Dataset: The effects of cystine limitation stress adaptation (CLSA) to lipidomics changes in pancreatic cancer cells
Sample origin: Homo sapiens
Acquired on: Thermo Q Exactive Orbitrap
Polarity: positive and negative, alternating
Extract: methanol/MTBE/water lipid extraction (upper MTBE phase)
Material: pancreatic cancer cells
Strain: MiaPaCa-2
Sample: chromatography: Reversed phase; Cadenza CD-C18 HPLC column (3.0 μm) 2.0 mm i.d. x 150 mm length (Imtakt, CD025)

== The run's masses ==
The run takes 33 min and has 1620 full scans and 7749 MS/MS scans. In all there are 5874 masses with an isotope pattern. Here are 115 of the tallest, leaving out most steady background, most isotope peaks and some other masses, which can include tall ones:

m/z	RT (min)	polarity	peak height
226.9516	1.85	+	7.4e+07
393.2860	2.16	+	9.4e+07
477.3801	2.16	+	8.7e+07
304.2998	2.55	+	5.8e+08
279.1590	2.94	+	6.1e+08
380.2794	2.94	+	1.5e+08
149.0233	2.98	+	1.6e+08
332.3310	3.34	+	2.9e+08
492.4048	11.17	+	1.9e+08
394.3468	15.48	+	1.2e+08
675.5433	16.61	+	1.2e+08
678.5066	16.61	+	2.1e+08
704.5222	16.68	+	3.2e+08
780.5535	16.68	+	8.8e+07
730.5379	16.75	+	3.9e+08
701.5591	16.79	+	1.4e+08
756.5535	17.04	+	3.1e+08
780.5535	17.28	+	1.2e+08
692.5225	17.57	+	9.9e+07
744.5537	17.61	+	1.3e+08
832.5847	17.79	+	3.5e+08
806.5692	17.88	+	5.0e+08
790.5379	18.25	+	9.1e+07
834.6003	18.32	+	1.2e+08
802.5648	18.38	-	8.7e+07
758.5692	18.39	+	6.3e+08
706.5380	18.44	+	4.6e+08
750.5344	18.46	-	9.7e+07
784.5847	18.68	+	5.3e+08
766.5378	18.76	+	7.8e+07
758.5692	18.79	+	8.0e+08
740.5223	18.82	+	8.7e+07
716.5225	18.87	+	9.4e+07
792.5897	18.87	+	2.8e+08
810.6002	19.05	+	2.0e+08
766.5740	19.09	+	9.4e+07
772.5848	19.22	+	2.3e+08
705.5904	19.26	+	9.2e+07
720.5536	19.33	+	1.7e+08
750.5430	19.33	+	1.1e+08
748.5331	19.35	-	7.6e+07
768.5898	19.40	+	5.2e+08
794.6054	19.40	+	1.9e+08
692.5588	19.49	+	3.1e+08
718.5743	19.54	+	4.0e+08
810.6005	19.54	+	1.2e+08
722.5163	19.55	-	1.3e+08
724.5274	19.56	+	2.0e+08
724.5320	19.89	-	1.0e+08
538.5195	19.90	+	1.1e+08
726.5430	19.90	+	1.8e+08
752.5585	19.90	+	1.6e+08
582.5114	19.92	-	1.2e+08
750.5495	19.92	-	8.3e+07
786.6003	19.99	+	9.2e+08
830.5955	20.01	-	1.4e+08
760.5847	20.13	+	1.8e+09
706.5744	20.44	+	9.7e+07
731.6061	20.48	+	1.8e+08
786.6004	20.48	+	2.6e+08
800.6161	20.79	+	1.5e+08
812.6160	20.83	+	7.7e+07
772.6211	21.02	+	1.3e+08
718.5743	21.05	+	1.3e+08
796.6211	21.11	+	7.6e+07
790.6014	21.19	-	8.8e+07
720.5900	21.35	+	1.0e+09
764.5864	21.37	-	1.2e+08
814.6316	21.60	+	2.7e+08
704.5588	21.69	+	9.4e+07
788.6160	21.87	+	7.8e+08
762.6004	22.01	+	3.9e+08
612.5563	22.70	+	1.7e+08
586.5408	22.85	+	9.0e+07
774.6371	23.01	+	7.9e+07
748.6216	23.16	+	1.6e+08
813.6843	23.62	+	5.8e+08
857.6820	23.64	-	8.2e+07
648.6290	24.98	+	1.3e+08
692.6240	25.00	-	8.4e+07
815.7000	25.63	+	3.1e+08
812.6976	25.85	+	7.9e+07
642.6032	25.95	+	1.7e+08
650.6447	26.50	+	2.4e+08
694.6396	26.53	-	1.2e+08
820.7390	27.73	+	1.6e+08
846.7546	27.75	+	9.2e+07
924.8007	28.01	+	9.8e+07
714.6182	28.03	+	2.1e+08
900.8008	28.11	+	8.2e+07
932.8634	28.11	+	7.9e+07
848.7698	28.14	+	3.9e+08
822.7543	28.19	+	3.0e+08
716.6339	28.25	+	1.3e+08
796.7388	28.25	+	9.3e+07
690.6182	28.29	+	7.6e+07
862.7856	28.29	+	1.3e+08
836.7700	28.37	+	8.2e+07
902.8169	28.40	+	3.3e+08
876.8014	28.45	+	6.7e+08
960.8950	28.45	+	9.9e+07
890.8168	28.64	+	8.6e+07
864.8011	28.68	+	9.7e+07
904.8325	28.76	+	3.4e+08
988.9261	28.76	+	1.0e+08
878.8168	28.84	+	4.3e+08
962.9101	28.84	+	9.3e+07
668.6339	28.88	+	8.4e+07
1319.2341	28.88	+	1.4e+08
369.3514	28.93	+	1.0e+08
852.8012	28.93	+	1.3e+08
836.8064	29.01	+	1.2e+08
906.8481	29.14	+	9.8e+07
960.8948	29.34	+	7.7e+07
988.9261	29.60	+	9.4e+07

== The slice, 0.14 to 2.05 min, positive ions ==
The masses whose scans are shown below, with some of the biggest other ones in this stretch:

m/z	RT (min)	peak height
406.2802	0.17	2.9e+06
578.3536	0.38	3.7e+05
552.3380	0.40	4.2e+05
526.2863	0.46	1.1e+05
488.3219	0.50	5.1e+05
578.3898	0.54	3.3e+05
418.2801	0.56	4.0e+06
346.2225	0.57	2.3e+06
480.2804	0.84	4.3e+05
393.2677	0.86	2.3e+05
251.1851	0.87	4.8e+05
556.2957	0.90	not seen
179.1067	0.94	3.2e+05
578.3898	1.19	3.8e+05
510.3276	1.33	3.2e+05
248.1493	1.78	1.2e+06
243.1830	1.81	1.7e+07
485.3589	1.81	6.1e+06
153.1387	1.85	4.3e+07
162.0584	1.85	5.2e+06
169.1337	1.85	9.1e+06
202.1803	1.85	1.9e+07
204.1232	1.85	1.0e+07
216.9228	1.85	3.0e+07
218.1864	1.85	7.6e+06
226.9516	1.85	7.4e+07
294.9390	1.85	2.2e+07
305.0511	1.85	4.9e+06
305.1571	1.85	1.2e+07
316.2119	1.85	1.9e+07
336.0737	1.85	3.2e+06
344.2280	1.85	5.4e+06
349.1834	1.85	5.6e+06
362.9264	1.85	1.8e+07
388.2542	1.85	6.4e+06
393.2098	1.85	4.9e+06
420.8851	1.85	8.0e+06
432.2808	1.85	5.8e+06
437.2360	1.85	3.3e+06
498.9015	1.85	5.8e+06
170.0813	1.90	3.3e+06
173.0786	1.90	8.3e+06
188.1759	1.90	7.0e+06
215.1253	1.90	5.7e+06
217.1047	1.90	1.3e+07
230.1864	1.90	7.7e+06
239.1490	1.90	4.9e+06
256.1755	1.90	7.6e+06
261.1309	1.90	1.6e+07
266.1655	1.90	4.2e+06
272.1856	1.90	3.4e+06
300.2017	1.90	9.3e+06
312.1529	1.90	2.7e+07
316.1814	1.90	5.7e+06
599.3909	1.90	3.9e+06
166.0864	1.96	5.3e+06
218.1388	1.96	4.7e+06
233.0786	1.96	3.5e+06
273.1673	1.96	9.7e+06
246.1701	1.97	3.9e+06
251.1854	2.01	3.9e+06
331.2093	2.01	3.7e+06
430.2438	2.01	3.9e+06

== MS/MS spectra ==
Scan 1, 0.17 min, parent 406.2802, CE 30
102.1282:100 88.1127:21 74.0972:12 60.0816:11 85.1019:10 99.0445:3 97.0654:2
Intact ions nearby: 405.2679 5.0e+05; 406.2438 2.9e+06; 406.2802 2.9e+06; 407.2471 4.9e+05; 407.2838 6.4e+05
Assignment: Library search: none. Tentative formulas, best first: C20H40NO7+ 0.93. By mass alone: 102.1282 C6H16N+, 88.1127 C5H14N+, 85.1019 C6H13+, 74.0972 C4H12N+. The spectrum may be mixed.

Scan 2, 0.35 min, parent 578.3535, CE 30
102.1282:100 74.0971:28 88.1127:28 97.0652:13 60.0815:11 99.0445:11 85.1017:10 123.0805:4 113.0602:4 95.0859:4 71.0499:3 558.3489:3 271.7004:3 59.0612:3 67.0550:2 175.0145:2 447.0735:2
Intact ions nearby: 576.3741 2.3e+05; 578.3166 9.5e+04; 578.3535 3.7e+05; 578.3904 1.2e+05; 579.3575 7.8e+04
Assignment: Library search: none. Tentative formulas, best first: C28H52NO11+ 0.83. If C28H52NO11+: peaks explained: 123.0805 C8H11O+, 113.0602 C6H9O2+, 99.0445 C5H7O2+, 97.0652 C6H9O+, 85.1017 C6H13+.

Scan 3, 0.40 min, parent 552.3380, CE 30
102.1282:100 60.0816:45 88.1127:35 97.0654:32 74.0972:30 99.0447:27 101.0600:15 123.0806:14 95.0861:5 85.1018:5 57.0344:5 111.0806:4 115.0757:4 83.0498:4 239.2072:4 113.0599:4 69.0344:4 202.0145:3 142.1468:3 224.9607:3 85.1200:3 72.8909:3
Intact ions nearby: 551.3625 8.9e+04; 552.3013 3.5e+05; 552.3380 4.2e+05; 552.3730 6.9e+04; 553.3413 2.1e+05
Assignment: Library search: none. No formula scored well. By mass alone: 123.0806 C8H11O+, 102.1282 C6H16N+, 101.0600 C5H9O2+, 99.0447 C5H7O2+, 97.0654 C6H9O+, 95.0861 C7H11+, 88.1127 C5H14N+, 85.1018 C6H13+, 74.0972 C4H12N+.

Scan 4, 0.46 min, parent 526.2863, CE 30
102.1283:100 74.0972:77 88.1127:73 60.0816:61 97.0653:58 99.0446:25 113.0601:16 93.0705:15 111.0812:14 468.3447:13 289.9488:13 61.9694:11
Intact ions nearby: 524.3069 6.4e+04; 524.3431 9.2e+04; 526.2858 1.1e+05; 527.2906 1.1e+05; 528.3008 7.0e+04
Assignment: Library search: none. No formula scored well. By mass alone: 113.0601 C6H9O2+, 111.0812 C7H11O+, 102.1283 C6H16N+, 99.0446 C5H7O2+, 97.0653 C6H9O+, 93.0705 C7H9+, 88.1127 C5H14N+, 74.0972 C4H12N+.

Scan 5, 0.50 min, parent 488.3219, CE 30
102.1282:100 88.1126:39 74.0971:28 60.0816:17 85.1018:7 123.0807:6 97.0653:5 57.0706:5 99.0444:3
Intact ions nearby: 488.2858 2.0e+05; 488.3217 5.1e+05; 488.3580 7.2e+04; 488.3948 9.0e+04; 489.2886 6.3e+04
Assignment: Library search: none. Tentative formulas, best first: C25H46NO8+ 0.72. If C25H46NO8+: assigned ions: 123.0807 C8H11O+, 97.0653 C6H9O+, 85.1018 C6H13+, 57.0706 C4H9+.

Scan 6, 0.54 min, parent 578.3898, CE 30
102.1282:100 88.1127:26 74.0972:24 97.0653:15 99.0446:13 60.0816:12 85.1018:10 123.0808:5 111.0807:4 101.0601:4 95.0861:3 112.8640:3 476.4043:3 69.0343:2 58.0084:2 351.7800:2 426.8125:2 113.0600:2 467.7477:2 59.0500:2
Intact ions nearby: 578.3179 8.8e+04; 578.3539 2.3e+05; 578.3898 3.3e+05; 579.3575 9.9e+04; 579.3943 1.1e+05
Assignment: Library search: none. Tentative formulas, best first: C29H56NO10+ 0.71. If C29H56NO10+: assigned product ions: 123.0808 C8H11O+, 111.0807 C7H11O+, 99.0446 C5H7O2+, 97.0653 C6H9O+, 85.1018 C6H13+.

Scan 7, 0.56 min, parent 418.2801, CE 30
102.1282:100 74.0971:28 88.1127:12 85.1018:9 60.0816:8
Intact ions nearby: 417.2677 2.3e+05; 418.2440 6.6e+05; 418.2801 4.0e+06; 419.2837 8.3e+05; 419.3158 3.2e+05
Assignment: Best ion formula, uncertain: C21H40NO7+. The call may need more than this one scan. Estimated probability 0.51.
Annotated peaks: 85.1018 C6H13+

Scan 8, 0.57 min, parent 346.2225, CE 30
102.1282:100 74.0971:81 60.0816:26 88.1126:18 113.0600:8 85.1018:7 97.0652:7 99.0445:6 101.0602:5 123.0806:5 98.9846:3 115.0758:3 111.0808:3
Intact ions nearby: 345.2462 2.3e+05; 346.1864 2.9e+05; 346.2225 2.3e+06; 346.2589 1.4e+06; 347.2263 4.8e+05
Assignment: Best ion formula, uncertain: C17H32NO6+. Estimated probability 0.89.
Annotated peaks: 123.0806 C8H11O+; 113.0600 C6H9O2+; 101.0602 C5H9O2+; 99.0445 C5H7O2+; 97.0652 C6H9O+; 85.1018 C6H13+

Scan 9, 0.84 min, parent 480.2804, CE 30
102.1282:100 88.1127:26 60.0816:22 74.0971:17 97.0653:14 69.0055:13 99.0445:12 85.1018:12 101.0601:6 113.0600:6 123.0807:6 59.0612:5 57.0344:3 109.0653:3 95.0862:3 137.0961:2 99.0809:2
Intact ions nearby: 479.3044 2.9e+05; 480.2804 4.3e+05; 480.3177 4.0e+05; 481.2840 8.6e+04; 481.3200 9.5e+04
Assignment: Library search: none. Tentative formulas, best first: C22H42NO10+ 0.77. If C22H42NO10+: assigned product ions: 123.0807 C8H11O+, 113.0600 C6H9O2+, 101.0601 C5H9O2+, 99.0445 C5H7O2+, 97.0653 C6H9O+, 85.1018 C6H13+. The spectrum may be mixed.

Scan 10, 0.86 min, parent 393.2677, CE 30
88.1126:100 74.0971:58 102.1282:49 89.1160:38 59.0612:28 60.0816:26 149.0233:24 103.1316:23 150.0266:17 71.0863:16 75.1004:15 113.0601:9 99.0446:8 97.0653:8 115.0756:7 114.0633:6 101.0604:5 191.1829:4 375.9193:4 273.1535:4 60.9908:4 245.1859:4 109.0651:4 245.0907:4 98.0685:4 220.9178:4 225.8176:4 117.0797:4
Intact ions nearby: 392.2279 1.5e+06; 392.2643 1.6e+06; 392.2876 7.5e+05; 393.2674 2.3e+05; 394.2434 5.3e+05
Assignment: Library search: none. No formula scored well. By mass alone: 115.0756 C6H11O2+, 113.0601 C6H9O2+, 102.1282 C6H16N+, 101.0604 C5H9O2+, 99.0446 C5H7O2+, 97.0653 C6H9O+, 88.1126 C5H14N+, 74.0971 C4H12N+. The spectrum may be mixed.

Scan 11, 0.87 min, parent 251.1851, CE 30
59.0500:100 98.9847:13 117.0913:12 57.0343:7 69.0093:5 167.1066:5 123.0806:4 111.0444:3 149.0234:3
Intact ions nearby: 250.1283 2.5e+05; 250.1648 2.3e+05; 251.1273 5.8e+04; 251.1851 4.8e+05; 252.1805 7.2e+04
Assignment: Tentatively Tetrapropylene glycol, CC(O)COC(C)COC(C)COC(C)CO or a related isomer (C12H26O5, [M+H]+). Estimated probability 0.51.
Annotated peaks: 167.1066 C10H15O2+; 123.0806 C8H11O+; 117.0913 C6H13O2+ loss of C6H14O3; 59.0500 C3H7O+ loss of C9H20O4; 57.0343 C3H5O+
Possible structures for C12H26O5 [M+H]+ (probability): Tetrapropylene glycol, CC(O)COC(C)COC(C)COC(C)CO 0.32; CC(O)COCC(C)OC(C)COCC(C)O 0.07; 1-[2-[2-(2-hydroxypropoxy)propoxy]propoxy]propan-2-ol, CC(O)COCC(C)OCC(C)OCC(C)O 0.06; 3-[3-[3-(3-hydroxypropoxy)propoxy]propoxy]propan-1-ol, OCCCOCCCOCCCOCCCO 0.04; none of these 0.51

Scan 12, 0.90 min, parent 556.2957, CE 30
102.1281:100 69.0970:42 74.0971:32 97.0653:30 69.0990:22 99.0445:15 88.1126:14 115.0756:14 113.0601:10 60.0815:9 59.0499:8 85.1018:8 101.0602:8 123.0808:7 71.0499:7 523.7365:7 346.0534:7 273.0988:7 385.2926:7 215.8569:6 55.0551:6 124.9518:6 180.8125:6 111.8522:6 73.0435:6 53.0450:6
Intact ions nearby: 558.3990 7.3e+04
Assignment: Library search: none. No formula scored well. By mass alone: 123.0808 C8H11O+, 115.0756 C6H11O2+, 113.0601 C6H9O2+, 102.1281 C6H16N+, 101.0602 C5H9O2+, 99.0445 C5H7O2+, 97.0653 C6H9O+, 88.1126 C5H14N+, 85.1018 C6H13+, 74.0971 C4H12N+, 71.0499 C4H7O+, 60.0815 C3H10N+, 59.0499 C3H7O+.

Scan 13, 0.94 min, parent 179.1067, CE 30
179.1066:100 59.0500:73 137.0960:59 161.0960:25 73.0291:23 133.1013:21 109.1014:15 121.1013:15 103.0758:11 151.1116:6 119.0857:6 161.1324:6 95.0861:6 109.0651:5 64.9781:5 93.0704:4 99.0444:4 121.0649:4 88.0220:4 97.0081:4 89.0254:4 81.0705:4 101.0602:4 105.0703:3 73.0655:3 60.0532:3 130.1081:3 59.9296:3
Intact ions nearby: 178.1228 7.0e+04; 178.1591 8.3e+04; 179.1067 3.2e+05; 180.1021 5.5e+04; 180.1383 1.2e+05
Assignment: Ion C11H15O2+, likely [M+H]+ of C11H14O2; structure open. Estimated probability 0.80.
Annotated peaks: 179.1066 C11H15O2+ precursor; 161.0960 C11H13O+ loss of H2O; 151.1116 C10H15O+ loss of CO; 137.0960 C9H13O+ loss of C2H2O; 133.1013 C10H13+ loss of CH2O2; 121.1013 C9H13+ loss of C2H2O2; 121.0649 C8H9O+ loss of C3H6O; 119.0857 C9H11+ loss of C2H4O2; 109.1014 C8H13+ loss of C3H2O2; 109.0651 C7H9O+ loss of C4H6O; 105.0703 C8H9+ loss of C3H6O2; 103.0758 C5H11O2+ loss of C6H4; 101.0602 C5H9O2+ loss of C6H6; 99.0444 C5H7O2+ loss of C6H8; 95.0861 C7H11+ loss of C4H4O2; 93.0704 C7H9+ loss of C4H6O2; 81.0705 C6H9+ loss of C5H6O2; 73.0655 C4H9O+ loss of C7H6O; 73.0291 C3H5O2+ loss of C8H10; 59.0500 C3H7O+ loss of C8H8O

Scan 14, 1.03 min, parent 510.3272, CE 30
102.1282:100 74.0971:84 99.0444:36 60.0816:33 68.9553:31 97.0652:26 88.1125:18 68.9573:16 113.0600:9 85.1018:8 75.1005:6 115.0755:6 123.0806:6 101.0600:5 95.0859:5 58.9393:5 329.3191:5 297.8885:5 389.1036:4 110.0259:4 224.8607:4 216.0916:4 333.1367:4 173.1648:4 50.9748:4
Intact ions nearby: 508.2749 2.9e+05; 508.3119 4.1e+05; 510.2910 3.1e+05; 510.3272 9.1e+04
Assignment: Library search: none. Tentative formulas, best first: C24H48NO10+ 0.52. If C24H48NO10+: assigned product ions: 123.0806 C8H11O+, 115.0755 C6H11O2+, 113.0600 C6H9O2+, 101.0600 C5H9O2+, 99.0444 C5H7O2+, 97.0652 C6H9O+, 95.0859 C7H11+, 85.1018 C6H13+. The spectrum may be mixed.

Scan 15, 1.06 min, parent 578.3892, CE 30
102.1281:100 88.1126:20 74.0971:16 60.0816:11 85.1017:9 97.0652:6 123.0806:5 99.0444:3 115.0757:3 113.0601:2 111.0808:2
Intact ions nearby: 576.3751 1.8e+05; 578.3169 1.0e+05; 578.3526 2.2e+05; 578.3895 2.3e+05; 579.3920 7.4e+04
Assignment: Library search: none. Tentative formulas, best first: C29H56NO10+ 0.58. If C29H56NO10+: assigned product ions: 123.0806 C8H11O+, 97.0652 C6H9O+, 85.1017 C6H13+. The spectrum may be mixed.

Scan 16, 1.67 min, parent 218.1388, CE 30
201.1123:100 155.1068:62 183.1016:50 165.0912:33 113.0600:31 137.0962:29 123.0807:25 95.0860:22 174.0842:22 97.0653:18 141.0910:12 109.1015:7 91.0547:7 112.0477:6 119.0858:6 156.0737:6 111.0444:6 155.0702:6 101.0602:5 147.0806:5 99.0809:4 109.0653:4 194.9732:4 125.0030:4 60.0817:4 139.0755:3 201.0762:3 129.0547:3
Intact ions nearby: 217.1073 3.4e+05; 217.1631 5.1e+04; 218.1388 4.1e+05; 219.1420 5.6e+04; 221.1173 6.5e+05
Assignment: Ion formula C10H20NO4+; adduct and structure open. Estimated probability 1.00.
Annotated peaks: 201.1123 C10H17O4+ loss of NH3; 183.1016 C10H15O3+ loss of H2O + NH3; 165.0912 C10H13O2+ loss of 2 H2O + NH3; 155.1068 C9H15O2+ loss of CH5NO2; 155.0702 C8H11O3+; 147.0806 C10H11O+; 141.0910 C8H13O2+ loss of C2H7NO2; 137.0962 C9H13O+; 123.0807 C8H11O+; 119.0858 C9H11+; 113.0600 C6H9O2+ loss of C4H11NO2; 111.0444 C6H7O2+; 109.1015 C8H13+ loss of C2H7NO4; 101.0602 C5H9O2+ loss of C5H11NO2; 99.0809 C6H11O+ loss of C4H9NO3; 97.0653 C6H9O+ loss of C4H11NO3; 95.0860 C7H11+ loss of C3H9NO4; 91.0547 C7H7+

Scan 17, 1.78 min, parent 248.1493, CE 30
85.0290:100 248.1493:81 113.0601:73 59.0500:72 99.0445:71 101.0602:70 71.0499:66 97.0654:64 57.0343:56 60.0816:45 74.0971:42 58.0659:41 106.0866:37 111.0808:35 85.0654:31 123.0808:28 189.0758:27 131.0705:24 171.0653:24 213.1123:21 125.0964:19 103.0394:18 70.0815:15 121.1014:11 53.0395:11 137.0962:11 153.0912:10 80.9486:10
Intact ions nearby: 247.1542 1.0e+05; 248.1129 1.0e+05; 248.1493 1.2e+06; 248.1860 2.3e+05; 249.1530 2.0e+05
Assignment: Fragments are those of a acylcarnitine. Mass fits CAR 4:0;O, C11H21NO5, as [M+H]+. The places of the oxygens and of any double bond are not determined.
Annotated peaks: 248.1493 C11H22NO5+ precursor; 213.1123 C11H17O4+ loss of H2O + NH3; 189.0758 C8H13O5+ loss of C3H9N; 171.0653 C8H11O4+; 153.0912 C9H13O2+; 137.0962 C9H13O+; 131.0705 C6H11O3+ loss of C5H11NO2; 125.0964 C8H13O+ loss of C3H9NO4; 123.0808 C8H11O+; 121.1014 C9H13+; 113.0601 C6H9O2+ loss of C5H13NO3; 111.0808 C7H11O+ loss of C4H11NO4; 106.0866 C4H12NO2+ loss of C7H10O3; 103.0394 C4H7O3+ loss of C7H15NO2; 101.0602 C5H9O2+ loss of C6H13NO3; 99.0445 C5H7O2+ loss of C6H15NO3; 97.0654 C6H9O+ loss of C5H13NO4; 85.0654 C5H9O+ loss of C6H13NO4; 85.0290 C4H5O2+ loss of C7H17NO3; 74.0971 C4H12N+ loss of C7H10O5; 71.0499 C4H7O+ loss of C7H15NO4; 60.0816 C3H10N+ loss of C8H12O5; 59.0500 C3H7O+ loss of C8H15NO4; 58.0659 C3H8N+ loss of C8H14O5; 57.0343 C3H5O+ loss of C8H17NO4; 53.0395 C4H5+ loss of C7H17NO5

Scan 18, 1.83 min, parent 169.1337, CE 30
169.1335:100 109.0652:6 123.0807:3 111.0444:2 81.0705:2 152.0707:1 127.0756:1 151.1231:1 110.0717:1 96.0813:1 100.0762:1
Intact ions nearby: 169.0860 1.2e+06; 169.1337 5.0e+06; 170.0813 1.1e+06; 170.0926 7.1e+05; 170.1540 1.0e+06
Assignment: Ion formula C9H17N2O+; adduct and structure open. Estimated probability 0.98.
Annotated peaks: 169.1335 C9H17N2O+ precursor; 151.1231 C9H15N2+ loss of H2O; 123.0807 C8H11O+ loss of CH6N2; 109.0652 C7H9O+ loss of C2H8N2; 100.0762 C5H10NO+ loss of C4H7N; 96.0813 C6H10N+ loss of C3H7NO; 81.0705 C6H9+ loss of C3H8N2O

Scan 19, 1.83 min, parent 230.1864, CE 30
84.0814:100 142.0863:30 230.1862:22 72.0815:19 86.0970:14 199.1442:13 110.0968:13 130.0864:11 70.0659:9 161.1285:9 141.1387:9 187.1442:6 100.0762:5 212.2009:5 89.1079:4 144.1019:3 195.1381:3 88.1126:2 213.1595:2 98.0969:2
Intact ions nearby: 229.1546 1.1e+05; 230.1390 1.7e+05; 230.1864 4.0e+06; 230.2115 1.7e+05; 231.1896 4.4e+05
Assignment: Ion formula C11H24N3O2+; adduct and structure open. Estimated probability 0.95.
Annotated peaks: 230.1862 C11H24N3O2+ precursor; 199.1442 C10H19N2O2+ loss of CH5N; 187.1442 C9H19N2O2+ loss of C2H5N; 161.1285 C7H17N2O2+ loss of C4H7N; 142.0863 C7H12NO2+ loss of C4H12N2; 141.1387 C8H17N2+ loss of C3H7NO2; 130.0864 C6H12NO2+ loss of C5H12N2; 110.0968 C7H12N+ loss of C4H12N2O2; 100.0762 C5H10NO+ loss of C6H14N2O; 86.0970 C5H12N+ loss of C6H12N2O2; 84.0814 C5H10N+ loss of C6H14N2O2; 72.0815 C4H10N+ loss of C7H14N2O2; 70.0659 C4H8N+ loss of C7H16N2O2

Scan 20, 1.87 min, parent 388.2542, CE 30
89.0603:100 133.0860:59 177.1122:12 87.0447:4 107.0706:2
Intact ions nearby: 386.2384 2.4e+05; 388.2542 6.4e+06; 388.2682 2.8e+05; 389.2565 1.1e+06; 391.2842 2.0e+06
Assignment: Octaethylene glycol, OCCOCCOCCOCCOCCOCCOCCOCCO; C16H34O9, [M+NH4]+. No standard was run. Estimated probability 0.91. Class: Organooxygen compounds.
Annotated peaks: 177.1122 C8H17O4+ (piece *CCOCCOCCOCCO); 133.0860 C6H13O3+ (piece *CCOCCOCCO); 89.0603 C4H9O2+ (piece *CCOCCO)
Possible structures for C16H34O9 [M+NH4]+ (probability): Octaethylene glycol, OCCOCCOCCOCCOCCOCCOCCOCCO 0.91; none of these 0.09

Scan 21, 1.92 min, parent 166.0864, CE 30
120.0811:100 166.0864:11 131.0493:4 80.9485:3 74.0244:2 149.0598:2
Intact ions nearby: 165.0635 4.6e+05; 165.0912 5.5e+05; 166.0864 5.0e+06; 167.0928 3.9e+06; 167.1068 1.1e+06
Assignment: [M+H]+, C9H11NO2, NC(Cc1ccccc1)C(=O)O, Phenylalanine [level 2].
Annotated peaks: 166.0864 C9H12NO2+ precursor; 149.0598 C9H9O2+ loss of NH3; 131.0493 C9H7O+ loss of H2O + NH3; 120.0811 C8H10N+ loss of CH2O2

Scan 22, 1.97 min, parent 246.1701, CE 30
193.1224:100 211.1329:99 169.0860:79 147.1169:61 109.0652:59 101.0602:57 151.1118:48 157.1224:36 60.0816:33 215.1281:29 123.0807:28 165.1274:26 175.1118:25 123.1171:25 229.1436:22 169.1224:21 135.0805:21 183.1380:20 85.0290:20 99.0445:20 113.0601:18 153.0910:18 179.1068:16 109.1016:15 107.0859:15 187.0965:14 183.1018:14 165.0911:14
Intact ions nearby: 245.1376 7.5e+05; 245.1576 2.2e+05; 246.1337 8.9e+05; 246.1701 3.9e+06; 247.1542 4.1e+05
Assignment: Ion formula C12H24NO4+; adduct and structure open. Estimated probability 1.00.
Annotated peaks: 229.1436 C12H21O4+ loss of NH3; 215.1281 C11H19O4+ loss of CH5N; 211.1329 C12H19O3+ loss of H2O + NH3; 193.1224 C12H17O2+ loss of 2 H2O + NH3; 187.0965 C9H15O4+ loss of C3H9N; 183.1380 C11H19O2+ loss of CH5NO2; 183.1018 C10H15O3+; 179.1068 C11H15O2+; 175.1118 C12H15O+; 169.1224 C10H17O2+ loss of C2H7NO2; 169.0860 C9H13O3+; 165.1274 C11H17O+; 165.0911 C10H13O2+; 157.1224 C9H17O2+ loss of C3H7NO2; 153.0910 C9H13O2+; 151.1118 C10H15O+; 147.1169 C11H15+; 135.0805 C9H11O+; 123.1171 C9H15+ loss of C3H9NO4; 123.0807 C8H11O+; 113.0601 C6H9O2+ loss of C6H15NO2; 109.1016 C8H13+ loss of C4H11NO4; 109.0652 C7H9O+; 107.0859 C8H11+; 101.0602 C5H9O2+ loss of C7H15NO2; 99.0445 C5H7O2+ loss of C7H17NO2; 85.0290 C4H5O2+ loss of C8H19NO2

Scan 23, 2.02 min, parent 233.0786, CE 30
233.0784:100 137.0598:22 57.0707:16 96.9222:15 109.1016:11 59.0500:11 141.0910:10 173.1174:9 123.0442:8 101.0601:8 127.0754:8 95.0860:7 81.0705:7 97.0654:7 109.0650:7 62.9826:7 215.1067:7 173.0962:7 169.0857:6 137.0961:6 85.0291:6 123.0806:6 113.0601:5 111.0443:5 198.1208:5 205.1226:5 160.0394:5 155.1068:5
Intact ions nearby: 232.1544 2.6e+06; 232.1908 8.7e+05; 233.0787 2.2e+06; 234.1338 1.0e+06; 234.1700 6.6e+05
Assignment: Ion C11H14NaO4+, likely [M+Na]+ of C11H14O4; structure open. Estimated probability 0.93.
Annotated peaks: 233.0784 C11H14NaO4+ precursor; 169.0857 C9H13O3+ loss of C2HNaO; 141.0910 C8H13O2+ loss of C3HNaO2; 137.0961 C9H13O+ loss of C2HNaO3; 137.0598 C8H9O2+ loss of C3H5NaO2; 127.0754 C7H11O2+ loss of C4H3NaO2; 123.0806 C8H11O+ loss of C3H3NaO3; 123.0442 C7H7O2+ loss of C4H7NaO2; 113.0601 C6H9O2+ loss of C5H5NaO2; 111.0443 C6H7O2+ loss of C5H7NaO2; 109.1016 C8H13+ loss of C3HNaO4; 109.0650 C7H9O+ loss of C4H5NaO3; 101.0601 C5H9O2+ loss of C6H5NaO2; 97.0654 C6H9O+ loss of C5H5NaO3; 95.0860 C7H11+ loss of C4H3NaO4; 85.0291 C4H5O2+ loss of C7H9NaO2; 81.0705 C6H9+ loss of C5H5NaO4; 59.0500 C3H7O+ loss of C8H7NaO3; 57.0707 C4H9+ loss of C7H5NaO4

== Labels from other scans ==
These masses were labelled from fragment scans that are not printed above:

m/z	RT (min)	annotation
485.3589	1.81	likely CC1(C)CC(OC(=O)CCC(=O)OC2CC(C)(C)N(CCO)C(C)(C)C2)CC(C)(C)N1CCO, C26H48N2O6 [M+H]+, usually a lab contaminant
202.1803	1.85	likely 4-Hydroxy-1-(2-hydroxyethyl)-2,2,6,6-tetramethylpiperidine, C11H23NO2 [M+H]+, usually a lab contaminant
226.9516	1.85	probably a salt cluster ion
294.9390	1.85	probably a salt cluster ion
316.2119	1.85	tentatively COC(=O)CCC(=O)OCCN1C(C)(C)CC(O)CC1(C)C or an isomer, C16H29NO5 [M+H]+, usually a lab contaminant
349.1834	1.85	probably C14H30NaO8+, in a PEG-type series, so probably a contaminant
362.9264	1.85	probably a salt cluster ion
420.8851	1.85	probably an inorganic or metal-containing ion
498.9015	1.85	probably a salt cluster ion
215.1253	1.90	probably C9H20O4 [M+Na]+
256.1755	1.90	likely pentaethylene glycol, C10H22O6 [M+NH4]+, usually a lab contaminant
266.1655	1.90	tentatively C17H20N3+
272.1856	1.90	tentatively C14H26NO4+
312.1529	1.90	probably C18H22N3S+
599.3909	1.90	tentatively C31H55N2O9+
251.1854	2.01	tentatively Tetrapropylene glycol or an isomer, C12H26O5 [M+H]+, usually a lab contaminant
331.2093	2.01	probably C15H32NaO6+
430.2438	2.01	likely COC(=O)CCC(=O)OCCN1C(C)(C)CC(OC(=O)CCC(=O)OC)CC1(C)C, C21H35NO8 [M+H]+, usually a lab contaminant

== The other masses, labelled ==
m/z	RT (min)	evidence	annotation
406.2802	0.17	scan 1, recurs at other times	unknown (perhaps background, or a peak's tail)
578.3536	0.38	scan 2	unknown
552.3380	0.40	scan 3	unknown
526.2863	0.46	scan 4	unknown
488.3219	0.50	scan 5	unknown
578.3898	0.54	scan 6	unknown
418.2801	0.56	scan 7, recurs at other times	tentatively C21H40NO7+ (perhaps background, or a peak's tail)
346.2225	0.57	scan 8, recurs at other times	tentatively C17H32NO6+ (perhaps background, or a peak's tail)
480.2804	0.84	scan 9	unknown
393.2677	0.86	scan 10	unknown
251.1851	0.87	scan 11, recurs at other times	tentatively Tetrapropylene glycol or an isomer, C12H26O5 [M+H]+, usually a lab contaminant (perhaps background, or a peak's tail)
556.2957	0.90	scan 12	unknown
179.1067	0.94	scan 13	probably C11H14O2 [M+H]+
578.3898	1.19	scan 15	unknown
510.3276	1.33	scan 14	unknown
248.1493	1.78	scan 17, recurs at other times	CAR 4:0;O, C11H21NO5 [M+H]+ (perhaps background, or a peak's tail)
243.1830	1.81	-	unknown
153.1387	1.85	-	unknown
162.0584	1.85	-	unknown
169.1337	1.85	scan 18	C9H17N2O+
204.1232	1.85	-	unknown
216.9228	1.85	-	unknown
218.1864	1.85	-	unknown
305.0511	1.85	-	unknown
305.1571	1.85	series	probably a PEG-type polymer or detergent, one of a series with steps of C2H4O
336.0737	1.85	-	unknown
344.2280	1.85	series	probably a PEG-type polymer or detergent, one of a series with steps of C2H4O
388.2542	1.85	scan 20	Octaethylene glycol, C16H34O9 [M+NH4]+, usually a lab contaminant
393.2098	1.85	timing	probably [M+Na]+ of the molecule that gives 388.2542 (Octaethylene glycol), usually a lab contaminant
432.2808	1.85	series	probably a PEG-type polymer or detergent, one of a series with steps of C2H4O
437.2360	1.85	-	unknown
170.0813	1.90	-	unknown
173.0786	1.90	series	probably a PEG-type polymer or detergent, one of a series with steps of C2H4O
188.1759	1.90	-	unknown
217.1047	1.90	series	probably a PEG-type polymer or detergent, one of a series with steps of C2H4O
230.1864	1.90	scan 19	C11H24N3O2+
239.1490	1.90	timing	probably [M+H]+ of the molecule that gives 256.1755 (likely pentaethylene glycol), usually a lab contaminant
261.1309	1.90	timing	probably [M+Na]+ of the molecule that gives 256.1755 (likely pentaethylene glycol), usually a lab contaminant
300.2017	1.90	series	probably a PEG-type polymer or detergent, one of a series with steps of C2H4O
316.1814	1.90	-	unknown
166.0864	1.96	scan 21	putatively Phenylalanine, C9H11NO2 [M+H]+
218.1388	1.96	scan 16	C10H20NO4+
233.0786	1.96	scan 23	probably C11H14O4 [M+Na]+
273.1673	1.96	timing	probably [M+Na]+ of the molecule that gives 251.1854 (tentatively Tetrapropylene glycol or an isomer), usually a lab contaminant
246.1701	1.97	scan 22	C12H24NO4+

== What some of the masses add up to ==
- At 1.85 min, 2 masses probably come from one molecule, Octaethylene glycol (C16H34O9), usually a lab contaminant: 388.2542 [M+NH4]+ and 393.2098 [M+Na]+.
- At 1.90 min, 3 masses probably come from one molecule, likely pentaethylene glycol (C10H22O6), usually a lab contaminant: 256.1755 [M+NH4]+, 239.1490 [M+H]+ and 261.1309 [M+Na]+.
- At 2.01 min, 2 masses probably come from one molecule, tentatively Tetrapropylene glycol or an isomer (C12H26O5), usually a lab contaminant: 251.1854 [M+H]+ and 273.1673 [M+Na]+.